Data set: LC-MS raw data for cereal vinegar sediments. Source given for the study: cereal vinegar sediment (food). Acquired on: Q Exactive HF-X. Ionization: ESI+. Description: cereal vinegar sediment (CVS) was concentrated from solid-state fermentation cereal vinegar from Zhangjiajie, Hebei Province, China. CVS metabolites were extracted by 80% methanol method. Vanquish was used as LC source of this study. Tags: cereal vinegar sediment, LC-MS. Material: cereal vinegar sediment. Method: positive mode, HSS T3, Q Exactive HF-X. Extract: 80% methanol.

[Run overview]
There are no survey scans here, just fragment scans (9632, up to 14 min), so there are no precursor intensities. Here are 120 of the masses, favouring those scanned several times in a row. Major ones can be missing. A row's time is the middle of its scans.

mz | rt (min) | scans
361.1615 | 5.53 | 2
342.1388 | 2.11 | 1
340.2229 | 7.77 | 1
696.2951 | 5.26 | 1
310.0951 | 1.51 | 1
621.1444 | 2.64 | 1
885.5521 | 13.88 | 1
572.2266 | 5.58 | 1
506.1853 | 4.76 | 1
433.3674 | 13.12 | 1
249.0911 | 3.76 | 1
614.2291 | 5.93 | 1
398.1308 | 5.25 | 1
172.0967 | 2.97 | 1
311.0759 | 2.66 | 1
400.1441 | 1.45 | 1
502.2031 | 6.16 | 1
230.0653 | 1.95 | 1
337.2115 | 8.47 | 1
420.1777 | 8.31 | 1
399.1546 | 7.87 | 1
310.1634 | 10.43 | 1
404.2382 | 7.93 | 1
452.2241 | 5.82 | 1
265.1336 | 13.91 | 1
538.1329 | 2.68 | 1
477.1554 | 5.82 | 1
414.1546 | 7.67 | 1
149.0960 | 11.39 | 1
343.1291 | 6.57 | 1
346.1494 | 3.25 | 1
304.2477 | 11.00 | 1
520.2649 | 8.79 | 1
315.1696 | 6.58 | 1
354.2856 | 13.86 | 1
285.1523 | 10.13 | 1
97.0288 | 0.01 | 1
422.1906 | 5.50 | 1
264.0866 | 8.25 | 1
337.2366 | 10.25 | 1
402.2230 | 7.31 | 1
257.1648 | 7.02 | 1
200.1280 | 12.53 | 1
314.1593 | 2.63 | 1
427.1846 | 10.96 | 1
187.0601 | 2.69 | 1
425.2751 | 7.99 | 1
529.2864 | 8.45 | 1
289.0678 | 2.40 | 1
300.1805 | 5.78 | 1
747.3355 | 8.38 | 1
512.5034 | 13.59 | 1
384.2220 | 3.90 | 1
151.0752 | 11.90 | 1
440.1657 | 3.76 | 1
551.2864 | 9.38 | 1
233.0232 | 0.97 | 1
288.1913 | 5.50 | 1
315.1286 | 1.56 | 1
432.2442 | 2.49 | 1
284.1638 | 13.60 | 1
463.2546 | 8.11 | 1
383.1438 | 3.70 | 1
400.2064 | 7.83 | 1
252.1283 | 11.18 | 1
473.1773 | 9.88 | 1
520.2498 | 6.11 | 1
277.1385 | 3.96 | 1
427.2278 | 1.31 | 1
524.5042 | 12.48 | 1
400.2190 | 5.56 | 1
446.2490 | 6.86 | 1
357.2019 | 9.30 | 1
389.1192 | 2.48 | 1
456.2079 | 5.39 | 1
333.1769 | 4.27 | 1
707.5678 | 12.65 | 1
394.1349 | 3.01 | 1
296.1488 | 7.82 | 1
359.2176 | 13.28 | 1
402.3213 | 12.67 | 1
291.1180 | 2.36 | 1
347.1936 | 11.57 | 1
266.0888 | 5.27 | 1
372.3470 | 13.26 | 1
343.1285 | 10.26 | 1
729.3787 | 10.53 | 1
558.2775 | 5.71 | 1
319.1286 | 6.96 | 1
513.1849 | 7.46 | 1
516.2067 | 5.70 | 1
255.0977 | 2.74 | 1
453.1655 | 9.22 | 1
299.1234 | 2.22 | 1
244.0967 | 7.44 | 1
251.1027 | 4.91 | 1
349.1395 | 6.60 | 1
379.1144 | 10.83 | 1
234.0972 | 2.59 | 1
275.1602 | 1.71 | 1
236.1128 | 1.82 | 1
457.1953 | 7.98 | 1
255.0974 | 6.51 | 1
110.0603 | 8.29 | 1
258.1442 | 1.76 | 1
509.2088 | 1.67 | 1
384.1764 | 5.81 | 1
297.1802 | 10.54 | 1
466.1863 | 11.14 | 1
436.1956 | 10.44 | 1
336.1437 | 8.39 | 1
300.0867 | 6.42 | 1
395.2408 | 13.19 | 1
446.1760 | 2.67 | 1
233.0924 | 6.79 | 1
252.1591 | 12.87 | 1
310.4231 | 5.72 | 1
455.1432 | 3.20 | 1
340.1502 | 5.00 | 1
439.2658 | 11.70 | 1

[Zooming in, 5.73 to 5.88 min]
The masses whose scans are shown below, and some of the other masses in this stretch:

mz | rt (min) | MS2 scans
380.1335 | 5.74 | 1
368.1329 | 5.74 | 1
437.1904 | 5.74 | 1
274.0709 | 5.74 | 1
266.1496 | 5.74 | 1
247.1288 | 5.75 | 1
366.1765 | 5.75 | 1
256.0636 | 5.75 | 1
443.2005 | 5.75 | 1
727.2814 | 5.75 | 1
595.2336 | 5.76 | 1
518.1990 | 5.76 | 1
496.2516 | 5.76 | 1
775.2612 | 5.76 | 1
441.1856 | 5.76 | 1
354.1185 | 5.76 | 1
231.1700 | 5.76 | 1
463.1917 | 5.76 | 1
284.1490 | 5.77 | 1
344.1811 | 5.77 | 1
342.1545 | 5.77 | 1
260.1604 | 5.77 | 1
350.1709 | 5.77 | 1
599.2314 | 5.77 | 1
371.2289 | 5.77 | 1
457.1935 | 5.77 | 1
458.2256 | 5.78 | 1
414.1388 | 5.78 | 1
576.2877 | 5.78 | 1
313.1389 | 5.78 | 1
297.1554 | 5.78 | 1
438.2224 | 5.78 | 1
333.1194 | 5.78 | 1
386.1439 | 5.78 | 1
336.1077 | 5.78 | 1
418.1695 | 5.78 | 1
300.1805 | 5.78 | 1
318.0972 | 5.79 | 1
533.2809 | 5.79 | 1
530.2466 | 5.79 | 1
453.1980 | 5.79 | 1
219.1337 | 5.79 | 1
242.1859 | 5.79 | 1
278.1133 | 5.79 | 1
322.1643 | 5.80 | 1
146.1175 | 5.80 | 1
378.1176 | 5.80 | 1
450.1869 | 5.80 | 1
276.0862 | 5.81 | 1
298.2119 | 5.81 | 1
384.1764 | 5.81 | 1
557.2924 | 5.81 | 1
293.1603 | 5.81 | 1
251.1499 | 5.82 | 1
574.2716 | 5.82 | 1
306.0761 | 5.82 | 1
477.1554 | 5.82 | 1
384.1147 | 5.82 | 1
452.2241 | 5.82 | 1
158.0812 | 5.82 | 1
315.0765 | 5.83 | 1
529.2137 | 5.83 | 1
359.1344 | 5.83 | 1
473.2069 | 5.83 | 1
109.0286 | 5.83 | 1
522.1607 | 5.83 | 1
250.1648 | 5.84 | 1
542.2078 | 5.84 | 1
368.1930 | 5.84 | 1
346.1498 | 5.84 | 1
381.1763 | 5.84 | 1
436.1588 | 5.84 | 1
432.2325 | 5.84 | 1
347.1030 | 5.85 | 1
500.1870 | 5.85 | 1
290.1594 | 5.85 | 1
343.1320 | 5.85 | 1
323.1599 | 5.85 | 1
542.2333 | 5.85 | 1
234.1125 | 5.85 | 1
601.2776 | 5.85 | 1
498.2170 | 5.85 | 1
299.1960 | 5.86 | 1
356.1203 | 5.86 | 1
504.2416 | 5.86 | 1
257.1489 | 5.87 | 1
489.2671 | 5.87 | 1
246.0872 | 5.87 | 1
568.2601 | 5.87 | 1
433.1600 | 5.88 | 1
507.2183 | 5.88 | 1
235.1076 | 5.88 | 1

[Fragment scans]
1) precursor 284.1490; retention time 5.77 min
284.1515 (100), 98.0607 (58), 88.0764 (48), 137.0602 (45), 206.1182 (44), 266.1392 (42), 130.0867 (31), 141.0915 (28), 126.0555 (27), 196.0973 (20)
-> Assigned product ions: 206.1182 C12H16NO2+, 137.0602 C8H9O2+, 98.0607 C5H8NO+, 88.0764 C4H10NO+. Likely formula C14H21NO5 ([M+H]+, ion C14H22NO5+). Estimated probability 0.86.

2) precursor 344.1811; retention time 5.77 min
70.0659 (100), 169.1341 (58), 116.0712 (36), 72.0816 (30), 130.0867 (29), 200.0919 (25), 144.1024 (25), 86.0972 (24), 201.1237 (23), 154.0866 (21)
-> Tentatively Pro-Val-Glu, CC(C)C(NC(=O)C1CCCN1)C(=O)NC(CCC(=O)O)C(=O)O or a related isomer (C15H25N3O6, [M+H]+). Estimated probability 0.51.

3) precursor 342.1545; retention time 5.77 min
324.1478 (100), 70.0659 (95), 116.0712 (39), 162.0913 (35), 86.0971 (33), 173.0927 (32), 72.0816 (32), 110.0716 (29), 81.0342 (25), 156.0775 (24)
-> Neutral losses: C6H12O6 to 162.0913. By mass alone: 173.0927 C7H13N2O3+, 116.0712 C5H10NO2+, 86.0971 C5H12N+, 72.0816 C4H10N+, 70.0659 C4H8N+. Commonly read as 86.0971 (leucine or isoleucine immonium), 70.0659 (proline immonium), though other structures fit. Formula: undetermined. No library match.

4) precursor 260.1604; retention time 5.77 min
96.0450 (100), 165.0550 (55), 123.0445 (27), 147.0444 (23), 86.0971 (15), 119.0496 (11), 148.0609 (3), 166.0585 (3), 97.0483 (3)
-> Likely formula C11H21N3O4 ([M+H]+, ion C11H22N3O4+). A better scan would help confirm this. Estimated probability 0.91.

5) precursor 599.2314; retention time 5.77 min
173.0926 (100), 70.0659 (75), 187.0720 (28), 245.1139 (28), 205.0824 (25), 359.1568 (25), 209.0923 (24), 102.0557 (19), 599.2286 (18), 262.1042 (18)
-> By mass alone: 173.0926 C7H13N2O3+, 102.0557 C4H8NO2+, 70.0659 C4H8N+. Commonly read as 70.0659 (proline immonium), though other structures fit. Formula: undetermined. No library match.

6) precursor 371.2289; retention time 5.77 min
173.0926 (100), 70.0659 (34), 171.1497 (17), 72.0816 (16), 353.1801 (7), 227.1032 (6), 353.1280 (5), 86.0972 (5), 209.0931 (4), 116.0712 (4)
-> Assigned product ions: 173.0926 C7H13N2O3+, 171.1497 C9H19N2O+, 70.0659 C4H8N+. Likely formula C17H30N4O5 ([M+H]+, ion C17H31N4O5+). Estimated probability 0.99.

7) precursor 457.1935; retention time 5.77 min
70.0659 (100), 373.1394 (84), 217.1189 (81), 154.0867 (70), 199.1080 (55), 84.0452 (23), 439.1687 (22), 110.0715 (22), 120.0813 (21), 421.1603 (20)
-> By mass alone: 154.0867 C8H12NO2+, 120.0813 C8H10N+, 110.0715 C5H8N3+, 84.0452 C4H6NO+, 70.0659 C4H8N+. Commonly read as 120.0813 (phenylalanine immonium), 110.0715 (histidine immonium), 84.0452 (glutamate or glutamine fragment), though other structures fit. Candidate ion formulas, none certain: C20H33N4O4S2+ 0.14. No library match.

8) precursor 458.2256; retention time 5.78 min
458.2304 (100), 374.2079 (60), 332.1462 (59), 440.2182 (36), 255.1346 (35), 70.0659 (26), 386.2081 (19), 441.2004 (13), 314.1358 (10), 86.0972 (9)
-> Neutral losses: NH3 to 441.2004, H2O to 440.2182. By mass alone: 86.0972 C5H12N+, 70.0659 C4H8N+. Commonly read as 70.0659 (proline immonium), though other structures fit. Formula: undetermined. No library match.

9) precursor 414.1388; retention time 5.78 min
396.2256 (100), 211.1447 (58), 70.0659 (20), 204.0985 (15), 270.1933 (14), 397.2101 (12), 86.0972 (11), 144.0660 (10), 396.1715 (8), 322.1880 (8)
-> By mass alone: 144.0660 C6H10NO3+, 86.0972 C5H12N+, 70.0659 C4H8N+. Commonly read as 70.0659 (proline immonium), though other structures fit. Formula: undetermined. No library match.

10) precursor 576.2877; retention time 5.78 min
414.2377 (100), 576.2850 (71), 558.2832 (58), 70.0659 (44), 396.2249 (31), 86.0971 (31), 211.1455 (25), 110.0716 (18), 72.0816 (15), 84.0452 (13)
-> Neutral losses: C6H10O5 to 414.2377. By mass alone: 110.0716 C5H8N3+, 86.0971 C5H12N+, 84.0452 C4H6NO+, 72.0816 C4H10N+, 70.0659 C4H8N+. Commonly read as 110.0716 (histidine immonium), 86.0971 (leucine or isoleucine immonium), 70.0659 (proline immonium), though other structures fit. Formula: undetermined. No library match.

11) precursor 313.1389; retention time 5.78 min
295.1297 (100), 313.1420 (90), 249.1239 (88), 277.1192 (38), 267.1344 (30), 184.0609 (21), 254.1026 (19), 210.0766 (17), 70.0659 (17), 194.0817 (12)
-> Peaks explained: 295.1297 C14H19N2O5+, 249.1239 C13H17N2O3+. The ion is C14H21N2O6+. Estimated probability 1.00.

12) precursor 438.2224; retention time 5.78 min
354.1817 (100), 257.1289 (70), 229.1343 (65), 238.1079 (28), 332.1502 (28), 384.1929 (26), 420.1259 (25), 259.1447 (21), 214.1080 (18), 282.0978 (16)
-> Neutral losses: 3 H2O to 384.1929. Candidate ion formulas, none certain: C21H32N3O7+ 0.09. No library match.

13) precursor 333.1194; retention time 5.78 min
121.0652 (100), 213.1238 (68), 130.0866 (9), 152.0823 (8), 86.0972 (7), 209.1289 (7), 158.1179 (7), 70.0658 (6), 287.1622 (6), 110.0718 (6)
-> By mass alone: 158.1179 C8H16NO2+, 152.0823 C7H10N3O+, 130.0866 C6H12NO2+, 121.0652 C8H9O+, 86.0972 C5H12N+. Candidate ion formulas, none certain: C15H17N4O5+ 0.28. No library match.

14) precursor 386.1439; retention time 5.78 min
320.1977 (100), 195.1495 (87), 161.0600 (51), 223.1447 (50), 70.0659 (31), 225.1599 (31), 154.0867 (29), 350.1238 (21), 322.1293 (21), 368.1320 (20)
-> Neutral losses: 2 H2O to 350.1238, CH2O2 + H2O to 322.1293. By mass alone: 154.0867 C8H12NO2+, 70.0659 C4H8N+. Commonly read as 70.0659 (proline immonium), though other structures fit. Formula: undetermined. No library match.

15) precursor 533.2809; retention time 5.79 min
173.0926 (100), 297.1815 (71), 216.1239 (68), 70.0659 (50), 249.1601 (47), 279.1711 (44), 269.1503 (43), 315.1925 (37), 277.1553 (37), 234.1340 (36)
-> By mass alone: 173.0926 C7H13N2O3+, 70.0659 C4H8N+. Commonly read as 70.0659 (proline immonium), though other structures fit. Candidate ion formulas, none certain: C23H41N4O10+ 0.17. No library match.

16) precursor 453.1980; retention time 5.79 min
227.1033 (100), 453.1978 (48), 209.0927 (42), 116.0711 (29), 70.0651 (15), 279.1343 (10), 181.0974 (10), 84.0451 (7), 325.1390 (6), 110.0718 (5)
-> Ion formula probably C20H29N4O8+. Another ion of the same compound would help confirm this. Estimated probability 0.88.

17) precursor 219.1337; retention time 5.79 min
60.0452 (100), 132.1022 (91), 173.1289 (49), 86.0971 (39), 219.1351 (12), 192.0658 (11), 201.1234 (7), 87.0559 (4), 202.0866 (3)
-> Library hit: Serylleucine; C9H18N2O4; [M+H]+; CC(C)CC(NC(=O)C(N)CO)C(=O)O. Stereochemistry is not determined.

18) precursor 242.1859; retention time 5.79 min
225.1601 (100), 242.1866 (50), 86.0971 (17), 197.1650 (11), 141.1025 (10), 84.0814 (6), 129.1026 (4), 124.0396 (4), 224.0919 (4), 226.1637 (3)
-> Peaks explained: 225.1601 C12H21N2O2+, 197.1650 C11H21N2O+, 86.0971 C5H12N+. Ion formula probably C12H24N3O2+. Estimated probability 0.55.

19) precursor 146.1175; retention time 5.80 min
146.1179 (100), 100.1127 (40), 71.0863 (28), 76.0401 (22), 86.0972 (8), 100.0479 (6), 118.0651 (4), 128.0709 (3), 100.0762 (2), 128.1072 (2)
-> Fragments: 100.1127 C6H14N+, 86.0972 C5H12N+, 76.0401 C2H6NO2+, 71.0863 C5H11+. The ion is C7H16NO2+. Estimated probability 1.00.

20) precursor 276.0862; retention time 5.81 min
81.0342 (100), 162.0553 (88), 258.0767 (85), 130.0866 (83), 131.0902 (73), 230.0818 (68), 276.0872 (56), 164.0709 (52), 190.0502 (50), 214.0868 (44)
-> Peaks explained: 258.0767 C14H12NO4+, 230.0818 C13H12NO3+, 162.0553 C9H8NO2+, 81.0342 C5H5O+. Likely formula C14H13NO5 ([M+H]+, ion C14H14NO5+). Estimated probability 0.97.

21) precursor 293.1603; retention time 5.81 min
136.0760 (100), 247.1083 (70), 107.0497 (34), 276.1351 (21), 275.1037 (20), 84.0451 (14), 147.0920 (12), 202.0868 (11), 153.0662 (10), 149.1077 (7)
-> Assigned product ions: 276.1351 C14H18N3O3+, 247.1083 C13H15N2O3+, 147.0920 C9H11N2+, 136.0760 C8H10NO+, 107.0497 C7H7O+, 84.0451 C4H6NO+. Ion formula probably C14H21N4O3+. Estimated probability 0.52.

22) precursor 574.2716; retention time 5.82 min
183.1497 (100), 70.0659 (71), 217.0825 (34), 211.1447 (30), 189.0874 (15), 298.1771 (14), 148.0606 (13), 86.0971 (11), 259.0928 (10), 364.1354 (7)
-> Fragments: 298.1771 C14H24N3O4+, 217.0825 C8H13N2O5+, 211.1447 C11H19N2O2+, 189.0874 C7H13N2O4+, 183.1497 C10H19N2O+, 70.0659 C4H8N+. Likely formula C24H39N5O11 ([M+H]+, ion C24H40N5O11+). Estimated probability 1.00.

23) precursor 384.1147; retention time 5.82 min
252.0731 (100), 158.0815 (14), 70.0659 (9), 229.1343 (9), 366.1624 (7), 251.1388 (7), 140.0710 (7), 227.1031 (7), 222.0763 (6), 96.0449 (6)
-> Fragments: 227.1031 C10H15N2O4+, 158.0815 C7H12NO3+, 140.0710 C7H10NO2+, 70.0659 C4H8N+. S-N6-succinyladenosine, O=C(O)CC(Nc1ncnc2c1ncn2C1OC(CO)C(O)C1O)C(=O)O; C14H17N5O8, [M+H]+. No standard was run. Estimated probability 0.91.
Ranked candidates for C14H17N5O8 [M+H]+: S-N6-succinyladenosine, O=C(O)CC(Nc1ncnc2c1ncn2C1OC(CO)C(O)C1O)C(=O)O (0.91); not listed (0.09)

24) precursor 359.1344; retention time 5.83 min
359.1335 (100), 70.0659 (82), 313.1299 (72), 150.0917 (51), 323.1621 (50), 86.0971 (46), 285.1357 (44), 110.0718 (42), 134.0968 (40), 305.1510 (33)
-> Neutral losses: CH2O2 to 313.1299, C2H2O3 to 285.1357. Candidate ion formulas, none certain: C17H19N4O5+ 0.58. Top candidate: [M+H]+ of C17H18N4O5. Under C17H19N4O5+: peaks explained: 313.1299 C16H17N4O3+, 70.0659 C4H8N+. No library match.

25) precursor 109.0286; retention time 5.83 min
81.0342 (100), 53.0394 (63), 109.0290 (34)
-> Fragment formulas: 81.0342 C5H5O+, 53.0394 C4H5+. The ion is C6H5O2+. Possibly formed in the source. Estimated probability 1.00.

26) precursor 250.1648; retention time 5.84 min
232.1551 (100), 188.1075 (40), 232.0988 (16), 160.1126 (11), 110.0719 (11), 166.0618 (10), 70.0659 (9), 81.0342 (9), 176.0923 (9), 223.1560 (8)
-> Fragment formulas: 232.1551 C11H22NO4+, 160.1126 C11H14N+, 81.0342 C5H5O+, 70.0659 C4H8N+. Likely formula C11H23NO5 ([M+H]+, ion C11H24NO5+). Estimated probability 0.98. Likely class: Organooxygen compounds.

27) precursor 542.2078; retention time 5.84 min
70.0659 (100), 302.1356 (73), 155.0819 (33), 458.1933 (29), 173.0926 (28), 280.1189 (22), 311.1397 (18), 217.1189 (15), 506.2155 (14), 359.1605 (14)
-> By mass alone: 173.0926 C7H13N2O3+, 155.0819 C7H11N2O2+, 70.0659 C4H8N+. Commonly read as 70.0659 (proline immonium), though other structures fit. Formula: undetermined. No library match.

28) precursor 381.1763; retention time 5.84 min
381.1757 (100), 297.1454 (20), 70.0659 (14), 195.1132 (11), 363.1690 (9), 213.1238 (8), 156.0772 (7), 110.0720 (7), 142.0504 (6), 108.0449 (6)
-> Candidate ion formulas, none certain: C17H25N4O6+ 0.57. Top candidate: [M+H]+ of C17H24N4O6. Under C17H25N4O6+: fragments: 363.1690 C17H23N4O5+, 297.1454 C14H21N2O5+, 213.1238 C10H17N2O3+, 195.1132 C10H15N2O2+, 156.0772 C6H10N3O2+, 70.0659 C4H8N+. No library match.

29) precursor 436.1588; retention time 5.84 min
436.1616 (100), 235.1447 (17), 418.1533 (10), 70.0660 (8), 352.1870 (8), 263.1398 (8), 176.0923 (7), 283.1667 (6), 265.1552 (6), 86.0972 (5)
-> By mass alone: 86.0972 C5H12N+, 70.0660 C4H8N+. Commonly read as 86.0972 (leucine or isoleucine immonium), 70.0660 (proline immonium), though other structures fit. Formula: undetermined. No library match.

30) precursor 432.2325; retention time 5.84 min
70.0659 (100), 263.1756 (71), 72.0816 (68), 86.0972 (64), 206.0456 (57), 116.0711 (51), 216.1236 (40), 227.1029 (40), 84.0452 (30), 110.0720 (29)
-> Ion formula probably C19H34N3O8+. Another ion of the same compound would help confirm this. Estimated probability 0.65.

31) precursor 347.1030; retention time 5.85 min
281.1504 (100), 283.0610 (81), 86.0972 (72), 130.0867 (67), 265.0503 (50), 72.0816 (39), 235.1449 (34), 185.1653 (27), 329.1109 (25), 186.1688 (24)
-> By mass alone: 130.0867 C6H12NO2+, 86.0972 C5H12N+, 72.0816 C4H10N+. Commonly read as 86.0972 (leucine or isoleucine immonium), though other structures fit. Formula: undetermined. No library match.

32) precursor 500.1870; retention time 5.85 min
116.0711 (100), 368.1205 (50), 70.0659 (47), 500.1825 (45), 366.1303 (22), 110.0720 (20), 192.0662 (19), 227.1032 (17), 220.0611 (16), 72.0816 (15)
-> Candidate ion formulas, none certain: C21H30N3O11+ 0.56. Top candidate: [M+H]+ of C21H29N3O11. Under C21H30N3O11+: peaks explained: 368.1205 C13H22NO11+, 366.1303 C16H20N3O7+, 192.0662 C10H10NO3+, 116.0711 C5H10NO2+, 110.0720 C5H8N3+, 70.0659 C4H8N+. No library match.

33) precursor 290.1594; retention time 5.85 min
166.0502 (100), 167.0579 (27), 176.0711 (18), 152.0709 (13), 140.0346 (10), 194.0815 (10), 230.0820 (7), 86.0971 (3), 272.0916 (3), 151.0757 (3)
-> Formula: undetermined. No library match.

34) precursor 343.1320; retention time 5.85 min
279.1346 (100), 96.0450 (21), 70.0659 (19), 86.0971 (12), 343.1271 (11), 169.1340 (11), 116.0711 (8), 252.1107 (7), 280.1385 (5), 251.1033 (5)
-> By mass alone: 169.1340 C9H17N2O+, 116.0711 C5H10NO2+, 96.0450 C5H6NO+, 86.0971 C5H12N+, 70.0659 C4H8N+. Commonly read as 70.0659 (proline immonium), though other structures fit. Candidate ion formulas, none certain: C15H23N2O5S+ 0.46. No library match.

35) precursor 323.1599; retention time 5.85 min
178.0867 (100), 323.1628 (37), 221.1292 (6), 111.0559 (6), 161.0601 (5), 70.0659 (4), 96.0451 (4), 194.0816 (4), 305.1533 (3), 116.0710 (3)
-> Fragments: 178.0867 C10H12NO2+, 161.0601 C10H9O2+, 116.0710 C5H10NO2+, 70.0659 C4H8N+. Level 3: related to the [M+H]+ ion of Tyrosyl-Valine, CC(C)C(NC(=O)C(N)Cc1ccc(O)cc1)C(=O)O, with +C2H2O (+42.0106 Da). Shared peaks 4, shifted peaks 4. Likely C16H22N2O5, observed as [M+H]+. The link is tentative.

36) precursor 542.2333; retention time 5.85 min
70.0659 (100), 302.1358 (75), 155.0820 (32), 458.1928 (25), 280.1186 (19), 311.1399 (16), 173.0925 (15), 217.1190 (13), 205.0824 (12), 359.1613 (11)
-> By mass alone: 173.0925 C7H13N2O3+, 155.0820 C7H11N2O2+, 70.0659 C4H8N+. Commonly read as 70.0659 (proline immonium), though other structures fit. Formula: undetermined. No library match.

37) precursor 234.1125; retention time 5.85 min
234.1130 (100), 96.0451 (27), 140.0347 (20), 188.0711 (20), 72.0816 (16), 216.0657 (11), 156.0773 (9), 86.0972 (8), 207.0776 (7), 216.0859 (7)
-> Neutral losses: C2H6O to 188.0711. Peaks explained: 188.0711 C11H10NO2+, 140.0347 C6H6NO3+, 96.0451 C5H6NO+. Ion formula probably C13H16NO3+. Estimated probability 0.85.

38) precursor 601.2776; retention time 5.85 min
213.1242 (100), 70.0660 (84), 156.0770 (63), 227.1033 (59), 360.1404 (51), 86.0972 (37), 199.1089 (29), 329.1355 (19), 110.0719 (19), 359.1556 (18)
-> By mass alone: 156.0770 C6H10N3O2+, 110.0719 C5H8N3+, 86.0972 C5H12N+, 70.0660 C4H8N+. Commonly read as 110.0719 (histidine immonium), 86.0972 (leucine or isoleucine immonium), 70.0660 (proline immonium), though other structures fit. Formula: undetermined. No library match.

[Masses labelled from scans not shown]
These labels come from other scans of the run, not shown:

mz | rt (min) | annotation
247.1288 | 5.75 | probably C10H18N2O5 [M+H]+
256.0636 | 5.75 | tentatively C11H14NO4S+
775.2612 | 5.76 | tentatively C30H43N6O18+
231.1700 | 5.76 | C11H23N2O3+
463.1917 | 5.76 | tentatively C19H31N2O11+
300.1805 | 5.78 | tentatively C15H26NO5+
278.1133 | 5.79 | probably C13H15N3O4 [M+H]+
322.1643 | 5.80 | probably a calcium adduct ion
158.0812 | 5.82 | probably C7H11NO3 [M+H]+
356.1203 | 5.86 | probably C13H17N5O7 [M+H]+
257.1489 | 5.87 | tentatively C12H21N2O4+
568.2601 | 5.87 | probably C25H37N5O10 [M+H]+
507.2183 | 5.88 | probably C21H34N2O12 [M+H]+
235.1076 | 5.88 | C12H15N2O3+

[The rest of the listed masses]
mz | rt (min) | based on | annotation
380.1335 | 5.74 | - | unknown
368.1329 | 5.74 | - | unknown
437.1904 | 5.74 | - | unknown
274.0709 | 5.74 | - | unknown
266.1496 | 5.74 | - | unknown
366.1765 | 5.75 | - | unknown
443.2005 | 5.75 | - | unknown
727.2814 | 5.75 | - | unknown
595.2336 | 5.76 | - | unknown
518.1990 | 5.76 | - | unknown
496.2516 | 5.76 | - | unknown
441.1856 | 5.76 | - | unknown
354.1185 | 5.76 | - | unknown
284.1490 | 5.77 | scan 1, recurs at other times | probably C14H21NO5 [M+H]+ (perhaps background, or a peak's tail)
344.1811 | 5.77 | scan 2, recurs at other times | tentatively Pro-Val-Glu or an isomer, C15H25N3O6 [M+H]+ (perhaps background, or a peak's tail)
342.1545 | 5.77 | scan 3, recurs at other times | unknown (perhaps background, or a peak's tail)
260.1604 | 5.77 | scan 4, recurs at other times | probably C11H21N3O4 [M+H]+ (perhaps background, or a peak's tail)
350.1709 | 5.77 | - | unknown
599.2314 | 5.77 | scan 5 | unknown
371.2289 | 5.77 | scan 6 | probably C17H30N4O5 [M+H]+
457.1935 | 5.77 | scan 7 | unknown
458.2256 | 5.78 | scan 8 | unknown
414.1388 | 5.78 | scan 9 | unknown
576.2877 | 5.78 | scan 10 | unknown
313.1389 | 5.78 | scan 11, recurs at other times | C14H21N2O6+ (perhaps background, or a peak's tail)
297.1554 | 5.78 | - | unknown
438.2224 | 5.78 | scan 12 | unknown
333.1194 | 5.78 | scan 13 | unknown
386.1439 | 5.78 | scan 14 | unknown
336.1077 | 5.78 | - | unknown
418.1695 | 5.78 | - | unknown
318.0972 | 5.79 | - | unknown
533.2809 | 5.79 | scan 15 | unknown
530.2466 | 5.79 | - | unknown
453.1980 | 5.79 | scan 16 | tentatively C20H29N4O8+
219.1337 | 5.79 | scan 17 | putatively Serylleucine or an isomer, C9H18N2O4 [M+H]+
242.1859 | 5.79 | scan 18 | tentatively C12H24N3O2+
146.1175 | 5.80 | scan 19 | C7H16NO2+
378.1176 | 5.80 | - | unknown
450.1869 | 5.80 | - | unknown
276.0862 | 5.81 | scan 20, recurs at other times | probably C14H13NO5 [M+H]+ (perhaps background, or a peak's tail)
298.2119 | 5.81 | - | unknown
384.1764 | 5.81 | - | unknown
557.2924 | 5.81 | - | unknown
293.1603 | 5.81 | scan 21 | tentatively C14H21N4O3+
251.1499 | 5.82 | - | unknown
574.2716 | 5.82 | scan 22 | probably C24H39N5O11 [M+H]+
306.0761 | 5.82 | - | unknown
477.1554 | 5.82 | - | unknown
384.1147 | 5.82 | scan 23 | S-N6-succinyladenosine, C14H17N5O8 [M+H]+
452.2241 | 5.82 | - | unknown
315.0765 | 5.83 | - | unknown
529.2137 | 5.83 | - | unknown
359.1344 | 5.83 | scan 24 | unknown
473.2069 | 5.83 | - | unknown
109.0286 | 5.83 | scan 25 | C6H5O2+
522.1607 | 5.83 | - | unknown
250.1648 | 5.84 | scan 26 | probably C11H23NO5 [M+H]+
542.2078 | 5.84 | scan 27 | unknown
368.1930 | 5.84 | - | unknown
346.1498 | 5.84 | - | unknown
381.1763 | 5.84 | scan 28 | unknown
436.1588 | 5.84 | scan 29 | unknown
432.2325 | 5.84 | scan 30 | tentatively C19H34N3O8+
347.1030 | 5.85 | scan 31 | unknown
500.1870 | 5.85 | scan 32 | unknown
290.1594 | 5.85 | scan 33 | unknown
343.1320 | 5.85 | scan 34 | unknown
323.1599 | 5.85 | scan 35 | probably C16H22N2O5 [M+H]+
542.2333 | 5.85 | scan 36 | unknown
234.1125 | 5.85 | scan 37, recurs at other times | tentatively C13H16NO3+ (perhaps background, or a peak's tail)
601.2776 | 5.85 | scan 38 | unknown
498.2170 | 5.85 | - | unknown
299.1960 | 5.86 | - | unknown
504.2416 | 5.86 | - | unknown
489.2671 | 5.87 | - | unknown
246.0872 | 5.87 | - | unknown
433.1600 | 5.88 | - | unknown